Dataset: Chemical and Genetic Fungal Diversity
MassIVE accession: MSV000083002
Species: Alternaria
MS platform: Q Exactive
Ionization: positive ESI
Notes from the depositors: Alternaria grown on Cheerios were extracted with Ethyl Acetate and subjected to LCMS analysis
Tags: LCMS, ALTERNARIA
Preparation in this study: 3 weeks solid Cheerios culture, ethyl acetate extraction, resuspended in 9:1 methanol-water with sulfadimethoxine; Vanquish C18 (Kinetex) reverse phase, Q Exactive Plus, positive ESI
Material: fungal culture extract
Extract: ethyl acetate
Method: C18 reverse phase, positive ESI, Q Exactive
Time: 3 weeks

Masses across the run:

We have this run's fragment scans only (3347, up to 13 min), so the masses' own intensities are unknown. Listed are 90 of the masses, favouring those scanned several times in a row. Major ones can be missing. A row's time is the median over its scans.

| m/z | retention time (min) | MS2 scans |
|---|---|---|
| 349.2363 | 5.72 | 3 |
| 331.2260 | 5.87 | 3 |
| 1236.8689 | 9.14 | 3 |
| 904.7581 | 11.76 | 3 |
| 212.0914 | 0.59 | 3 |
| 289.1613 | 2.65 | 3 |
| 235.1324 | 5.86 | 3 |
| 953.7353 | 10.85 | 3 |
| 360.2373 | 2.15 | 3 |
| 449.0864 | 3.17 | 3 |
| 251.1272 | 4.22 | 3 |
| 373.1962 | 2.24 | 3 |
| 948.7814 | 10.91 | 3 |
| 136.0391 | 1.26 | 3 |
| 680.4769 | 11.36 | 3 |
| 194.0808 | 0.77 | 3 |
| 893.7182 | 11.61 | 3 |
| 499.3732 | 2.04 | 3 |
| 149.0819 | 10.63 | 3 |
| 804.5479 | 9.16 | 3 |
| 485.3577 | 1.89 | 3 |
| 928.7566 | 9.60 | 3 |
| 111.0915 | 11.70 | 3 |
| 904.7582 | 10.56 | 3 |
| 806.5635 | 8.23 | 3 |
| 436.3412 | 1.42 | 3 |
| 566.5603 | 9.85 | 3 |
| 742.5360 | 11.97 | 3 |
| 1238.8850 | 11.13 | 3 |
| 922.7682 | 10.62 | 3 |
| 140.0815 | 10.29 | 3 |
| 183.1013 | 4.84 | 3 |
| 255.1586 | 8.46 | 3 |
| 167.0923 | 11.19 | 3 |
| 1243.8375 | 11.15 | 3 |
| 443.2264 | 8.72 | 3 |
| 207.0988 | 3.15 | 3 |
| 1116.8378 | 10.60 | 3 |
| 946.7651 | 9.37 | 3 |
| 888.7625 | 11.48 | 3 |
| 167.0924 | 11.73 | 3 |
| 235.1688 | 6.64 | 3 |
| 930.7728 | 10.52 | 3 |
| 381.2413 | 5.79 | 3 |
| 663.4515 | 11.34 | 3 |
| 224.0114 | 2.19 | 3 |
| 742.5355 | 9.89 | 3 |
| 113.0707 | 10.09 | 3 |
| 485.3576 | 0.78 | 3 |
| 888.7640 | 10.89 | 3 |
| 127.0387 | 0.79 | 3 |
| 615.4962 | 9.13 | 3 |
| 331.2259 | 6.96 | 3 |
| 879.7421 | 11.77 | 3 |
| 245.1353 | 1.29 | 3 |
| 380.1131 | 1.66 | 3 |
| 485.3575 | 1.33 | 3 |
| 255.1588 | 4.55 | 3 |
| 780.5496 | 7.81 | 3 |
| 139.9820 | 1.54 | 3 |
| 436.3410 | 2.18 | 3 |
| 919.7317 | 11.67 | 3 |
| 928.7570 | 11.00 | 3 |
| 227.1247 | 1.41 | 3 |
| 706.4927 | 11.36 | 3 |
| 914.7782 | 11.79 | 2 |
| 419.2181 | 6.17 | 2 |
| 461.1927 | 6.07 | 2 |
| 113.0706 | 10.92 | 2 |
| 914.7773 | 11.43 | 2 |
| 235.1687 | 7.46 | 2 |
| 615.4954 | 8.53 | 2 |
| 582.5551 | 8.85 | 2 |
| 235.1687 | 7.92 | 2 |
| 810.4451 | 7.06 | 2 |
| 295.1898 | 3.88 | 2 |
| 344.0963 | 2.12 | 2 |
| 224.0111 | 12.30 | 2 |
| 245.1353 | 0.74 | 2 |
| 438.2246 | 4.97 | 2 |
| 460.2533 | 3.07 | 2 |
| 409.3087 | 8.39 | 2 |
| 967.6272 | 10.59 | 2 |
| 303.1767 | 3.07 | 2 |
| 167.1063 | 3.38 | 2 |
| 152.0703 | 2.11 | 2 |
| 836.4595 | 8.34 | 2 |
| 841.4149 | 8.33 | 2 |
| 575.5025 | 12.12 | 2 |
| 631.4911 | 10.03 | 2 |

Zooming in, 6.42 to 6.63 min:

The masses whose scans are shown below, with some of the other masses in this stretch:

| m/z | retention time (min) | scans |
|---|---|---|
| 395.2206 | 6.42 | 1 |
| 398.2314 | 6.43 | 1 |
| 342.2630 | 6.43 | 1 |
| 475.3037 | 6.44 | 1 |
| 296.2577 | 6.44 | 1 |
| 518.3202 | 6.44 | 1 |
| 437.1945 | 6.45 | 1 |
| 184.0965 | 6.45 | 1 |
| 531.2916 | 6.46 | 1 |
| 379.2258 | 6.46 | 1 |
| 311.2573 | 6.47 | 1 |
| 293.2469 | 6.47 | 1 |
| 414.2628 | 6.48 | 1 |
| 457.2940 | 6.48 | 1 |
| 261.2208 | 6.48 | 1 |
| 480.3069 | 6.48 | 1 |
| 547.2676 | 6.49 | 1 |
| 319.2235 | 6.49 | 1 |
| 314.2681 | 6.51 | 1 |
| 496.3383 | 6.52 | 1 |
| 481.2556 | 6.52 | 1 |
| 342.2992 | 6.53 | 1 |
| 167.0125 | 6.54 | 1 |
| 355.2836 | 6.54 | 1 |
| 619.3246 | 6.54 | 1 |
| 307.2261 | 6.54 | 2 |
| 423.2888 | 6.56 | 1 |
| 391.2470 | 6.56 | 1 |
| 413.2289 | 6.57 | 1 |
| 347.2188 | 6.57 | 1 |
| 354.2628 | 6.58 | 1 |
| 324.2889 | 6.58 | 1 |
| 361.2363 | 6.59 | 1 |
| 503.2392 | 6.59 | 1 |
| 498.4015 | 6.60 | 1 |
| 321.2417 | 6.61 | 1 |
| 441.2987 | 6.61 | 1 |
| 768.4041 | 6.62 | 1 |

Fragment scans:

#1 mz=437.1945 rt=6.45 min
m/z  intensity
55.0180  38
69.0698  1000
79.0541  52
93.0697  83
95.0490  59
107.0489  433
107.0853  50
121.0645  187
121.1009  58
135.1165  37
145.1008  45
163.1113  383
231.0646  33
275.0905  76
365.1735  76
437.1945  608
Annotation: Ion formula probably C26H29O6+. (p = 0.56).
Peaks:
m/z 437.1945 C26H29O6+ precursor
m/z 365.1735 C23H25O4+ (C3H4O2 lost)
m/z 275.0905 C15H15O5+
m/z 163.1113 C11H15O+
m/z 145.1008 C11H13+
m/z 121.1009 C9H13+
m/z 121.0645 C8H9O+
m/z 107.0853 C8H11+
m/z 107.0489 C7H7O+
m/z 95.0490 C6H7O+
m/z 93.0697 C7H9+
m/z 79.0541 C6H7+
m/z 69.0698 C5H9+

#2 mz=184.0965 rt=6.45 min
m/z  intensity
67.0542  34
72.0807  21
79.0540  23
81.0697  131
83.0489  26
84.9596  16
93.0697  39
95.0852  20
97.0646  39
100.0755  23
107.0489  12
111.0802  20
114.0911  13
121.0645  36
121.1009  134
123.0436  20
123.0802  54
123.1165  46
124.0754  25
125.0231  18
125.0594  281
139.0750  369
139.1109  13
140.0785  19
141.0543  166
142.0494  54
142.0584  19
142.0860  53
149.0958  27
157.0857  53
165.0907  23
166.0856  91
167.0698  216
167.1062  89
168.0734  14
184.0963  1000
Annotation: Likely formula C9H13NO3 ([M+H]+, ion C9H14NO3+). (p = 0.93).
Peaks:
m/z 184.0963 C9H14NO3+ precursor
m/z 167.0698 C9H11O3+ (NH3 lost)
m/z 166.0856 C9H12NO2+ (H2O lost)
m/z 157.0857 C8H13O3+ (HCN lost)
m/z 142.0860 C7H12NO2+ (C2H2O lost)
m/z 142.0494 C6H8NO3+ (C3H6 lost)
m/z 141.0543 C7H9O3+ (C2H5N lost)
m/z 139.0750 C8H11O2+ (CH3NO lost)
m/z 125.0594 C7H9O2+ (C2H5NO lost)
m/z 125.0231 C6H5O3+ (C3H9N lost)
m/z 124.0754 C7H10NO+ (C2H4O2 lost)
m/z 123.0802 C8H11O+ (CH3NO2 lost)
m/z 123.0436 C7H7O2+ (C2H7NO lost)
m/z 121.0645 C8H9O+ (CH5NO2 lost)
m/z 111.0802 C7H11O+ (C2H3NO2 lost)
m/z 100.0755 C5H10NO+ (C4H4O2 lost)
m/z 97.0646 C6H9O+ (C3H5NO2 lost)
m/z 95.0852 C7H11+ (C2H3NO3 lost)
m/z 93.0697 C7H9+ (C2H5NO3 lost)
m/z 83.0489 C5H7O+
m/z 81.0697 C6H9+
m/z 79.0540 C6H7+
m/z 72.0807 C4H10N+
m/z 67.0542 C5H7+
Possible structures for C9H13NO3 [M+H]+ (probability):
3-Aipta, CC(=O)C1=C(O)C(C(C)C)NC1=O: 20%
other: 80%

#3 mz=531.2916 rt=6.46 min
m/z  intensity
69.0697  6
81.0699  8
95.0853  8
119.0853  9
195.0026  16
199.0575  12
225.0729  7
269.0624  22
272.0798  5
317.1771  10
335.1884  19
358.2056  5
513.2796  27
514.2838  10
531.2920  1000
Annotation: Ion formula probably C28H44NaO8+. Another ion of the same compound would help confirm this. (p = 0.71).
Peaks:
m/z 531.2920 C28H44NaO8+ precursor
m/z 513.2796 C28H42NaO7+ (H2O lost)
m/z 269.0624 C10H14NaO7+
m/z 225.0729 C9H14NaO5+
m/z 199.0575 C7H12NaO5+
m/z 119.0853 C9H11+
m/z 95.0853 C7H11+
m/z 81.0699 C6H9+
m/z 69.0697 C5H9+

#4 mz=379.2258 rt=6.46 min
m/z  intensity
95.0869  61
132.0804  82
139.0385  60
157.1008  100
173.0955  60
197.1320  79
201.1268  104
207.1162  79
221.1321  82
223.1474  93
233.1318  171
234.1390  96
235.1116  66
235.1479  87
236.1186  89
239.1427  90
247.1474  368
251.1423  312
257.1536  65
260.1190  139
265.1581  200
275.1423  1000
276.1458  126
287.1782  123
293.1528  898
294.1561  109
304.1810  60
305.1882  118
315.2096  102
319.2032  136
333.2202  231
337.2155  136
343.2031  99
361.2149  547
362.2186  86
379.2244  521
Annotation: Ion formula C25H31O3+; adduct and structure open. (p = 1.00).
Peaks:
m/z 379.2244 C25H31O3+ precursor
m/z 361.2149 C25H29O2+ (H2O lost)
m/z 337.2155 C23H29O2+ (C2H2O lost)
m/z 333.2202 C24H29O+ (CH2O2 lost)
m/z 315.2096 C24H27+ (CH2O2 + H2O lost)
m/z 293.1528 C20H21O2+ (C5H10O lost)
m/z 287.1782 C22H23+ (C3H8O3 lost)
m/z 275.1423 C20H19O+
m/z 265.1581 C19H21O+
m/z 260.1190 C19H16O+•
m/z 257.1536 C17H21O2+
m/z 251.1423 C18H19O+
m/z 247.1474 C19H19+
m/z 239.1427 C17H19O+
m/z 235.1479 C18H19+
m/z 235.1116 C17H15O+
m/z 233.1318 C18H17+
m/z 223.1474 C17H19+
m/z 221.1321 C17H17+
m/z 207.1162 C16H15+
m/z 201.1268 C14H17O+
m/z 197.1320 C15H17+
m/z 173.0955 C12H13O+
m/z 157.1008 C12H13+
m/z 139.0385 C7H7O3+

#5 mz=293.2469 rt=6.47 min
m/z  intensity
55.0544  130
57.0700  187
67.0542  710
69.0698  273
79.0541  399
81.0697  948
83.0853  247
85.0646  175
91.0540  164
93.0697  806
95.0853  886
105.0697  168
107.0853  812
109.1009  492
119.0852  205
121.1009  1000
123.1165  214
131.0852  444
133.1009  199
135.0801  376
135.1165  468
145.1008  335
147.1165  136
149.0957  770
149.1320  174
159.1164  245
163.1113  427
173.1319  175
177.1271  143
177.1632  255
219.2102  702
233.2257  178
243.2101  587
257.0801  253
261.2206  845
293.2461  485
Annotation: Ion formula C19H33O2+; adduct and structure open. (p = 1.00). Class: Fatty Acyls.
Peaks:
m/z 293.2461 C19H33O2+ precursor
m/z 261.2206 C18H29O+ (CH4O lost)
m/z 243.2101 C18H27+
m/z 233.2257 C17H29+ (C2H4O2 lost)
m/z 219.2102 C16H27+ (C3H6O2 lost)
m/z 177.1632 C13H21+
m/z 177.1271 C12H17O+
m/z 163.1113 C11H15O+
m/z 159.1164 C12H15+
m/z 149.1320 C11H17+
m/z 149.0957 C10H13O+
m/z 147.1165 C11H15+
m/z 145.1008 C11H13+
m/z 135.1165 C10H15+
m/z 135.0801 C9H11O+
m/z 133.1009 C10H13+
m/z 131.0852 C10H11+
m/z 123.1165 C9H15+
m/z 121.1009 C9H13+
m/z 119.0852 C9H11+
m/z 109.1009 C8H13+
m/z 107.0853 C8H11+
m/z 105.0697 C8H9+
m/z 95.0853 C7H11+
m/z 93.0697 C7H9+
m/z 91.0540 C7H7+
m/z 85.0646 C5H9O+
m/z 83.0853 C6H11+
m/z 81.0697 C6H9+
m/z 79.0541 C6H7+
m/z 69.0698 C5H9+
m/z 67.0542 C5H7+
m/z 57.0700 C4H9+
m/z 55.0544 C4H7+

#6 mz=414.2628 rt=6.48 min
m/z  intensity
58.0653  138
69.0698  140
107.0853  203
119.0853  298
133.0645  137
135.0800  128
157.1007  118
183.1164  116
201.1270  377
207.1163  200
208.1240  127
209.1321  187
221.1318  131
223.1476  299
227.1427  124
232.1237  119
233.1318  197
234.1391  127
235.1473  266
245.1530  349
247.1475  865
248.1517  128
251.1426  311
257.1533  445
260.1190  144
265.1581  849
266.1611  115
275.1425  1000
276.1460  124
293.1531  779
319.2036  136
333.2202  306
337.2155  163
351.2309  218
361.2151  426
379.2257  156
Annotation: Precursor loses H2O + NH3 to 379.2257. Fragments with one fitting formula: 157.1007 C12H13+, 135.0800 C9H11O+, 119.0853 C9H11+, 107.0853 C8H11+, 69.0698 C5H9+, 58.0653 C3H8N+. Formula candidates: C25H36NO4+, score 0.26.

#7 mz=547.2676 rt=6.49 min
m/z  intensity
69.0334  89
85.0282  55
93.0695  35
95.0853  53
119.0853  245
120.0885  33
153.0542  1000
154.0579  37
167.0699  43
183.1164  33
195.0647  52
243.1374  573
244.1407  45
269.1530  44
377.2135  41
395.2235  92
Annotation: Fragments with one fitting formula: 153.0542 C8H9O3+, 119.0853 C9H11+, 95.0853 C7H11+, 85.0282 C4H5O2+, 69.0334 C4H5O+. Formula candidates: C25H43N2O9S+, score 0.11.

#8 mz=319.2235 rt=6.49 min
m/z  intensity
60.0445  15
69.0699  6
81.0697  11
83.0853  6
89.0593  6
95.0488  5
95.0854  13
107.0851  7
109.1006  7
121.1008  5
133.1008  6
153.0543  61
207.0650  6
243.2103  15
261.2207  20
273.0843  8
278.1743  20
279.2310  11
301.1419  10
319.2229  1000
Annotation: Ion formula probably C18H32NaO3+. This scan alone may not settle the call.

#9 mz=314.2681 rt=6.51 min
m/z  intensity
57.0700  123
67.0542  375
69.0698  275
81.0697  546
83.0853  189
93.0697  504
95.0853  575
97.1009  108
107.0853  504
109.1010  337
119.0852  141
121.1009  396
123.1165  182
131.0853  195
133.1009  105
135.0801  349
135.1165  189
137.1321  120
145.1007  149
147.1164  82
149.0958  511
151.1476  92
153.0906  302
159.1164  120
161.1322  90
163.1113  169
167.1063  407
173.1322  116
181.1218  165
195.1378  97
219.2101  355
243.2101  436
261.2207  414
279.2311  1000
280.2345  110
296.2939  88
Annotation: Ion formula C18H36NO3+; adduct and structure open. (p = 1.00).
Peaks:
m/z 279.2311 C18H31O2+ (H2O + NH3 lost)
m/z 261.2207 C18H29O+ (2 H2O + NH3 lost)
m/z 243.2101 C18H27+
m/z 219.2101 C16H27+
m/z 167.1063 C10H15O2+
m/z 163.1113 C11H15O+
m/z 161.1322 C12H17+
m/z 159.1164 C12H15+
m/z 153.0906 C9H13O2+
m/z 151.1476 C11H19+
m/z 149.0958 C10H13O+
m/z 147.1164 C11H15+
m/z 145.1007 C11H13+
m/z 137.1321 C10H17+
m/z 135.1165 C10H15+
m/z 135.0801 C9H11O+
m/z 133.1009 C10H13+
m/z 131.0853 C10H11+
m/z 123.1165 C9H15+
m/z 121.1009 C9H13+
m/z 119.0852 C9H11+
m/z 109.1010 C8H13+
m/z 107.0853 C8H11+
m/z 97.1009 C7H13+
m/z 95.0853 C7H11+
m/z 93.0697 C7H9+
m/z 83.0853 C6H11+
m/z 81.0697 C6H9+
m/z 69.0698 C5H9+
m/z 67.0542 C5H7+
m/z 57.0700 C4H9+

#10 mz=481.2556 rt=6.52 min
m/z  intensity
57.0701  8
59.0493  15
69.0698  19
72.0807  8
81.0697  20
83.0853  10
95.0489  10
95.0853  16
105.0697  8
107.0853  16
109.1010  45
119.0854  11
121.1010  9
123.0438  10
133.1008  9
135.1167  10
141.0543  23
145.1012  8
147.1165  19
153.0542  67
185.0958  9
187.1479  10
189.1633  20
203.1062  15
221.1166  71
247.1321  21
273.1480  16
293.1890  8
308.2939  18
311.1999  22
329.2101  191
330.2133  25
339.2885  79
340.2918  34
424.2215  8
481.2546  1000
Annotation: Tentatively CCCCOCCOCC(O)COc1ccc(C(C)(C)c2ccc(OCC3CO3)cc2)cc1 (C27H38O6, [M+Na]+). (p = 0.56). Class: Benzene and substituted derivatives. Another ion of the same compound would help confirm this.
Peaks:
m/z 481.2546 C27H38NaO6+ precursor
m/z 329.2101 C21H29O3+
m/z 311.1999 C21H27O2+
m/z 293.1890 C21H25O+
m/z 273.1480 C17H21O3+
m/z 247.1321 C15H19O3+
m/z 221.1166 C13H17O3+
m/z 203.1062 C13H15O2+
m/z 189.1633 C14H21+
m/z 187.1479 C14H19+
m/z 185.0958 C13H13O+
m/z 153.0542 C8H9O3+
m/z 147.1165 C11H15+
m/z 145.1012 C11H13+
m/z 141.0543 C7H9O3+
m/z 135.1167 C10H15+
m/z 133.1008 C10H13+
m/z 123.0438 C7H7O2+
m/z 121.1010 C9H13+
m/z 119.0854 C9H11+
m/z 109.1010 C8H13+
m/z 107.0853 C8H11+
m/z 105.0697 C8H9+
m/z 95.0853 C7H11+
m/z 95.0489 C6H7O+
m/z 83.0853 C6H11+
m/z 81.0697 C6H9+
m/z 69.0698 C5H9+
m/z 59.0493 C3H7O+
m/z 57.0701 C4H9+

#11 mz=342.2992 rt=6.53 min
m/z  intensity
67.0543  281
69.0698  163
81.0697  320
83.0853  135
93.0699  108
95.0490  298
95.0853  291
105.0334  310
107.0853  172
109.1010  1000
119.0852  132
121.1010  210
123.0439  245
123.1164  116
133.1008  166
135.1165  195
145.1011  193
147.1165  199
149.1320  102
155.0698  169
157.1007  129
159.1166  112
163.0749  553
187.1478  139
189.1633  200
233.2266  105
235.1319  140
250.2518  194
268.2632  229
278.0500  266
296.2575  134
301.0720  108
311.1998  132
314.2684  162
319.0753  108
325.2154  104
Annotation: Ion formula probably C20H40NO3+. (p = 0.59).
Peaks:
m/z 314.2684 C18H36NO3+ (C2H4 lost)
m/z 296.2575 C18H34NO2+ (C2H6O lost)
m/z 268.2632 C17H34NO+ (C3H6O2 lost)
m/z 250.2518 C17H32N+ (C3H8O3 lost)
m/z 233.2266 C17H29+
m/z 187.1478 C14H19+
m/z 159.1166 C12H15+
m/z 157.1007 C12H13+
m/z 155.0698 C8H11O3+
m/z 149.1320 C11H17+
m/z 147.1165 C11H15+
m/z 145.1011 C11H13+
m/z 135.1165 C10H15+
m/z 133.1008 C10H13+
m/z 123.1164 C9H15+
m/z 123.0439 C7H7O2+
m/z 121.1010 C9H13+
m/z 119.0852 C9H11+
m/z 109.1010 C8H13+
m/z 107.0853 C8H11+
m/z 105.0334 C7H5O+
m/z 95.0853 C7H11+
m/z 95.0490 C6H7O+
m/z 93.0699 C7H9+
m/z 83.0853 C6H11+
m/z 81.0697 C6H9+
m/z 69.0698 C5H9+
m/z 67.0543 C5H7+

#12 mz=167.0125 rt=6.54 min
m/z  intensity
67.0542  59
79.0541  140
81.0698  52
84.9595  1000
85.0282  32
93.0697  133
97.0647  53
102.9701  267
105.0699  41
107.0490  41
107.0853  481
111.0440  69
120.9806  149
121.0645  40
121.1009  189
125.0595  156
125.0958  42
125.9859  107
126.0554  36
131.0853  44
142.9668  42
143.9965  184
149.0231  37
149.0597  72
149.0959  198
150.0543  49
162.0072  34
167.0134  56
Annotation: Likely inorganic or metal-containing ion. This scan alone may not settle the call. (p = 0.78)

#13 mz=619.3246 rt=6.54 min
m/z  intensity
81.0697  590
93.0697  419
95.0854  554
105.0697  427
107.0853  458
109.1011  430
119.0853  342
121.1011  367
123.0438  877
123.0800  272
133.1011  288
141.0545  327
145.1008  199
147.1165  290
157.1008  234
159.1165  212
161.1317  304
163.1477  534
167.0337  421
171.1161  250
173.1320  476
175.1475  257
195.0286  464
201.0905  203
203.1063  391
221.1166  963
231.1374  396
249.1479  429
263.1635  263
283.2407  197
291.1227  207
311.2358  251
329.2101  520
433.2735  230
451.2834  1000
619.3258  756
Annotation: Ion formula probably C35H48NaO8+. This scan alone may not settle the call. (p = 0.66).
Peaks:
m/z 619.3258 C35H48NaO8+ precursor
m/z 451.2834 C29H39O4+
m/z 433.2735 C29H37O3+
m/z 329.2101 C21H29O3+
m/z 311.2358 C22H31O+
m/z 291.1227 C16H19O5+
m/z 283.2407 C21H31+
m/z 263.1635 C16H23O3+
m/z 249.1479 C15H21O3+
m/z 231.1374 C15H19O2+
m/z 221.1166 C13H17O3+
m/z 203.1063 C13H15O2+
m/z 201.0905 C13H13O2+
m/z 195.0286 C9H7O5+
m/z 175.1475 C13H19+
m/z 173.1320 C13H17+
m/z 171.1161 C13H15+
m/z 167.0337 C8H7O4+
m/z 163.1477 C12H19+
m/z 161.1317 C12H17+
m/z 159.1165 C12H15+
m/z 157.1008 C12H13+
m/z 147.1165 C11H15+
m/z 145.1008 C11H13+
m/z 141.0545 C7H9O3+
m/z 133.1011 C10H13+
m/z 123.0800 C8H11O+
m/z 123.0438 C7H7O2+
m/z 121.1011 C9H13+
m/z 119.0853 C9H11+
m/z 109.1011 C8H13+
m/z 107.0853 C8H11+
m/z 105.0697 C8H9+
m/z 95.0854 C7H11+
m/z 93.0697 C7H9+
m/z 81.0697 C6H9+

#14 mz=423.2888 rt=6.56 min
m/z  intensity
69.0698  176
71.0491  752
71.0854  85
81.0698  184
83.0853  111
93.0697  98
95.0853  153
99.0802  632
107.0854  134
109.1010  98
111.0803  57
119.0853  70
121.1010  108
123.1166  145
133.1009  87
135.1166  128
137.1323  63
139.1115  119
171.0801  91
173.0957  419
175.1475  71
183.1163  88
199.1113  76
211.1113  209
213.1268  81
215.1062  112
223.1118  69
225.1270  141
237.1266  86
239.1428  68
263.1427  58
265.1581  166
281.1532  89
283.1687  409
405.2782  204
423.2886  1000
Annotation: Ion formula C28H39O3+; adduct and structure open. (p = 0.98). Class: Steroids and steroid derivatives.
Peaks:
m/z 423.2886 C28H39O3+ precursor
m/z 405.2782 C28H37O2+ (H2O lost)
m/z 283.1687 C19H23O2+
m/z 281.1532 C19H21O2+
m/z 265.1581 C19H21O+
m/z 263.1427 C19H19O+
m/z 239.1428 C17H19O+
m/z 237.1266 C17H17O+
m/z 225.1270 C16H17O+
m/z 223.1118 C16H15O+
m/z 215.1062 C14H15O2+
m/z 213.1268 C15H17O+
m/z 211.1113 C15H15O+
m/z 199.1113 C14H15O+
m/z 183.1163 C14H15+
m/z 175.1475 C13H19+
m/z 173.0957 C12H13O+
m/z 171.0801 C12H11O+
m/z 139.1115 C9H15O+
m/z 137.1323 C10H17+
m/z 135.1166 C10H15+
m/z 133.1009 C10H13+
m/z 123.1166 C9H15+
m/z 121.1010 C9H13+
m/z 119.0853 C9H11+
m/z 111.0803 C7H11O+
m/z 109.1010 C8H13+
m/z 107.0854 C8H11+
m/z 99.0802 C6H11O+
m/z 95.0853 C7H11+
m/z 93.0697 C7H9+
m/z 83.0853 C6H11+
m/z 81.0698 C6H9+
m/z 71.0854 C5H11+
m/z 71.0491 C4H7O+
m/z 69.0698 C5H9+

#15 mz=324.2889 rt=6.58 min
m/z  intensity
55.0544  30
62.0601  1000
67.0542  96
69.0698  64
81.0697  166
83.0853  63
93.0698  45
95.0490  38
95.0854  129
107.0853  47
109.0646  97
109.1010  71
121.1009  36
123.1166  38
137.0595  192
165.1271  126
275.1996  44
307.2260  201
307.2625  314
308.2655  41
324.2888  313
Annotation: N-acylethanolamine; NAE 18:2; C20H37NO2; [M+H]+. Double-bond position and branching are not determined.
Peaks:
m/z 324.2888 C20H38NO2+ precursor
m/z 307.2625 C20H35O2+ (NH3 lost)
m/z 165.1271 C11H17O+
m/z 137.0595 C8H9O2+
m/z 109.1010 C8H13+
m/z 109.0646 C7H9O+
m/z 107.0853 C8H11+
m/z 95.0854 C7H11+
m/z 93.0698 C7H9+
m/z 83.0853 C6H11+
m/z 81.0697 C6H9+
m/z 69.0698 C5H9+
m/z 67.0542 C5H7+
m/z 62.0601 C2H8NO+

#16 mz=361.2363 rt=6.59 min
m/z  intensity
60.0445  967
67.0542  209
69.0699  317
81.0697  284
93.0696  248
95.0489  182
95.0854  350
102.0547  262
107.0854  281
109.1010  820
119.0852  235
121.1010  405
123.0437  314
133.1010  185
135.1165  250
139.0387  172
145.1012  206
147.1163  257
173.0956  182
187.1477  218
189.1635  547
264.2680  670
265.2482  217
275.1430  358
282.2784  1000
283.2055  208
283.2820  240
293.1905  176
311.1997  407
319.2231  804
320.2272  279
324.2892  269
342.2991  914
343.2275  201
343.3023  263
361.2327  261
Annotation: Likely formula C22H32O4 ([M+H]+, ion C22H33O4+). (p = 0.81).
Peaks:
m/z 361.2327 C22H33O4+ precursor
m/z 311.1997 C21H27O2+
m/z 283.2055 C20H27O+ (C2H6O3 lost)
m/z 189.1635 C14H21+
m/z 187.1477 C14H19+
m/z 173.0956 C12H13O+
m/z 147.1163 C11H15+
m/z 145.1012 C11H13+
m/z 139.0387 C7H7O3+
m/z 135.1165 C10H15+
m/z 133.1010 C10H13+
m/z 123.0437 C7H7O2+
m/z 121.1010 C9H13+
m/z 119.0852 C9H11+
m/z 109.1010 C8H13+
m/z 107.0854 C8H11+
m/z 95.0854 C7H11+
m/z 95.0489 C6H7O+
m/z 93.0696 C7H9+
m/z 81.0697 C6H9+
m/z 69.0699 C5H9+
m/z 67.0542 C5H7+
Possible structures for C22H32O4 [M+H]+ (probability):
Guignardone Y, COC1CC(O)C2=C(CC3C(C(C)=CCC=C(C)C)CCC3(C)O2)C1=O: 18%
other: 82%

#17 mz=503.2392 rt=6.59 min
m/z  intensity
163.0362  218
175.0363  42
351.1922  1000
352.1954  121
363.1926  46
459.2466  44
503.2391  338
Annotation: Appears at about the same time as scan 10, and together they fit one molecule, C27H38O6, as [M+Na]+ there and [M+2Na-H]+ here. Going by this scan only: Likely formula C29H36O6 ([M+Na]+, ion C29H36NaO6+). (p = 0.99).
Peaks:
m/z 503.2391 C29H36NaO6+ precursor
m/z 363.1926 C22H28NaO3+
m/z 351.1922 C21H28NaO3+
m/z 175.0363 C8H8NaO3+
m/z 163.0362 C7H8NaO3+

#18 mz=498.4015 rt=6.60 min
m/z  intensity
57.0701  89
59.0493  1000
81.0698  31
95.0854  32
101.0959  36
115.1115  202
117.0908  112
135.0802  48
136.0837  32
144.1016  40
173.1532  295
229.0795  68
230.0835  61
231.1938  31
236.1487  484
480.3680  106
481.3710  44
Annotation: Fragments with one fitting formula: 173.1532 C10H21O2+, 117.0908 C6H13O2+, 115.1115 C7H15O+, 59.0493 C3H7O+, 57.0701 C4H9+.

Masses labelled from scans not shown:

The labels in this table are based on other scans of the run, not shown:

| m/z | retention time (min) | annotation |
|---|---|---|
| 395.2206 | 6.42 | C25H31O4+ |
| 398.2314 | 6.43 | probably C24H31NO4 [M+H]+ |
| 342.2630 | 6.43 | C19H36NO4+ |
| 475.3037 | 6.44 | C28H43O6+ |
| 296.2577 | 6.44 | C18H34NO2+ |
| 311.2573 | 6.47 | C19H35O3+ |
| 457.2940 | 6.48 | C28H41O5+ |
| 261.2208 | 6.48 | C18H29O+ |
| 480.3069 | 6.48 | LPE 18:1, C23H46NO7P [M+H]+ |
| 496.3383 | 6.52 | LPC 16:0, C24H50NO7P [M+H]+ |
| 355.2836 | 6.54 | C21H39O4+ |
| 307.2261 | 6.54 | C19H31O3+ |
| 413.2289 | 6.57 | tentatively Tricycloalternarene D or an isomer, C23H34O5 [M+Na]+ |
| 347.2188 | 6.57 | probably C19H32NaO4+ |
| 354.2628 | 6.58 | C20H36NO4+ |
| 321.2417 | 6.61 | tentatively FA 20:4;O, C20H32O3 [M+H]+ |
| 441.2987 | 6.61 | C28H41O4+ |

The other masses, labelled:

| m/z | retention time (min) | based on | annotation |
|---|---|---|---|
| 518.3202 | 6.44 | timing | probably [M+Na]+ of the molecule that gives 496.3383 (LPC 16:0) |
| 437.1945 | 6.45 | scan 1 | tentatively C26H29O6+ |
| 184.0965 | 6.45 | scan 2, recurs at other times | probably C9H13NO3 [M+H]+ (perhaps background, or a peak's tail) |
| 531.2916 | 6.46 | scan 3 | tentatively C28H44NaO8+ |
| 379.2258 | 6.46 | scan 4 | C25H31O3+ |
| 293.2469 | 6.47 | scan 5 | C19H33O2+ |
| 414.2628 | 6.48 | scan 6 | unassigned |
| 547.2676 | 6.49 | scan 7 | unassigned |
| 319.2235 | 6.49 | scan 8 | tentatively C18H32NaO3+ |
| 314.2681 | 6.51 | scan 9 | C18H36NO3+ |
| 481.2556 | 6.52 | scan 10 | tentatively CCCCOCCOCC(O)COc1ccc(C(C)(C)c2ccc(OCC3CO3)cc2)cc1, C27H38O6 [M+Na]+, usually a lab contaminant |
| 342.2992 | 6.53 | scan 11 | tentatively C20H40NO3+ |
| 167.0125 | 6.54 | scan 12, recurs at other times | probably an inorganic or metal-containing ion (perhaps background, or a peak's tail) |
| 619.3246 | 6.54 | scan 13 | tentatively C35H48NaO8+ |
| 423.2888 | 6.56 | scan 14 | C28H39O3+ |
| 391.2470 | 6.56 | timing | probably [M+H]+ of the molecule that gives 413.2289 (tentatively Tricycloalternarene D or an isomer) |
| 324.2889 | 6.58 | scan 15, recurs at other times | NAE 18:2, C20H37NO2 [M+H]+ (perhaps background, or a peak's tail) |
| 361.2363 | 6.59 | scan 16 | probably C22H32O4 [M+H]+ |
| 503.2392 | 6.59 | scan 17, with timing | probably C29H36O6 [M+Na]+, though it may just be [M+2Na-H]+ of the molecule that gives 481.2556 (C27H38O6), usually a lab contaminant |
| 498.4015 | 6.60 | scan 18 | unassigned |
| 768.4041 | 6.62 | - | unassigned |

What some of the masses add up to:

- At 6.52 min, 2 masses probably come from one molecule, LPC 16:0 (C24H50NO7P): 496.3383 [M+H]+ and 518.3202 [M+Na]+.
- At 6.57 min, 2 masses probably come from one molecule, tentatively Tricycloalternarene D or an isomer (C23H34O5): 413.2289 [M+Na]+ and 391.2470 [M+H]+.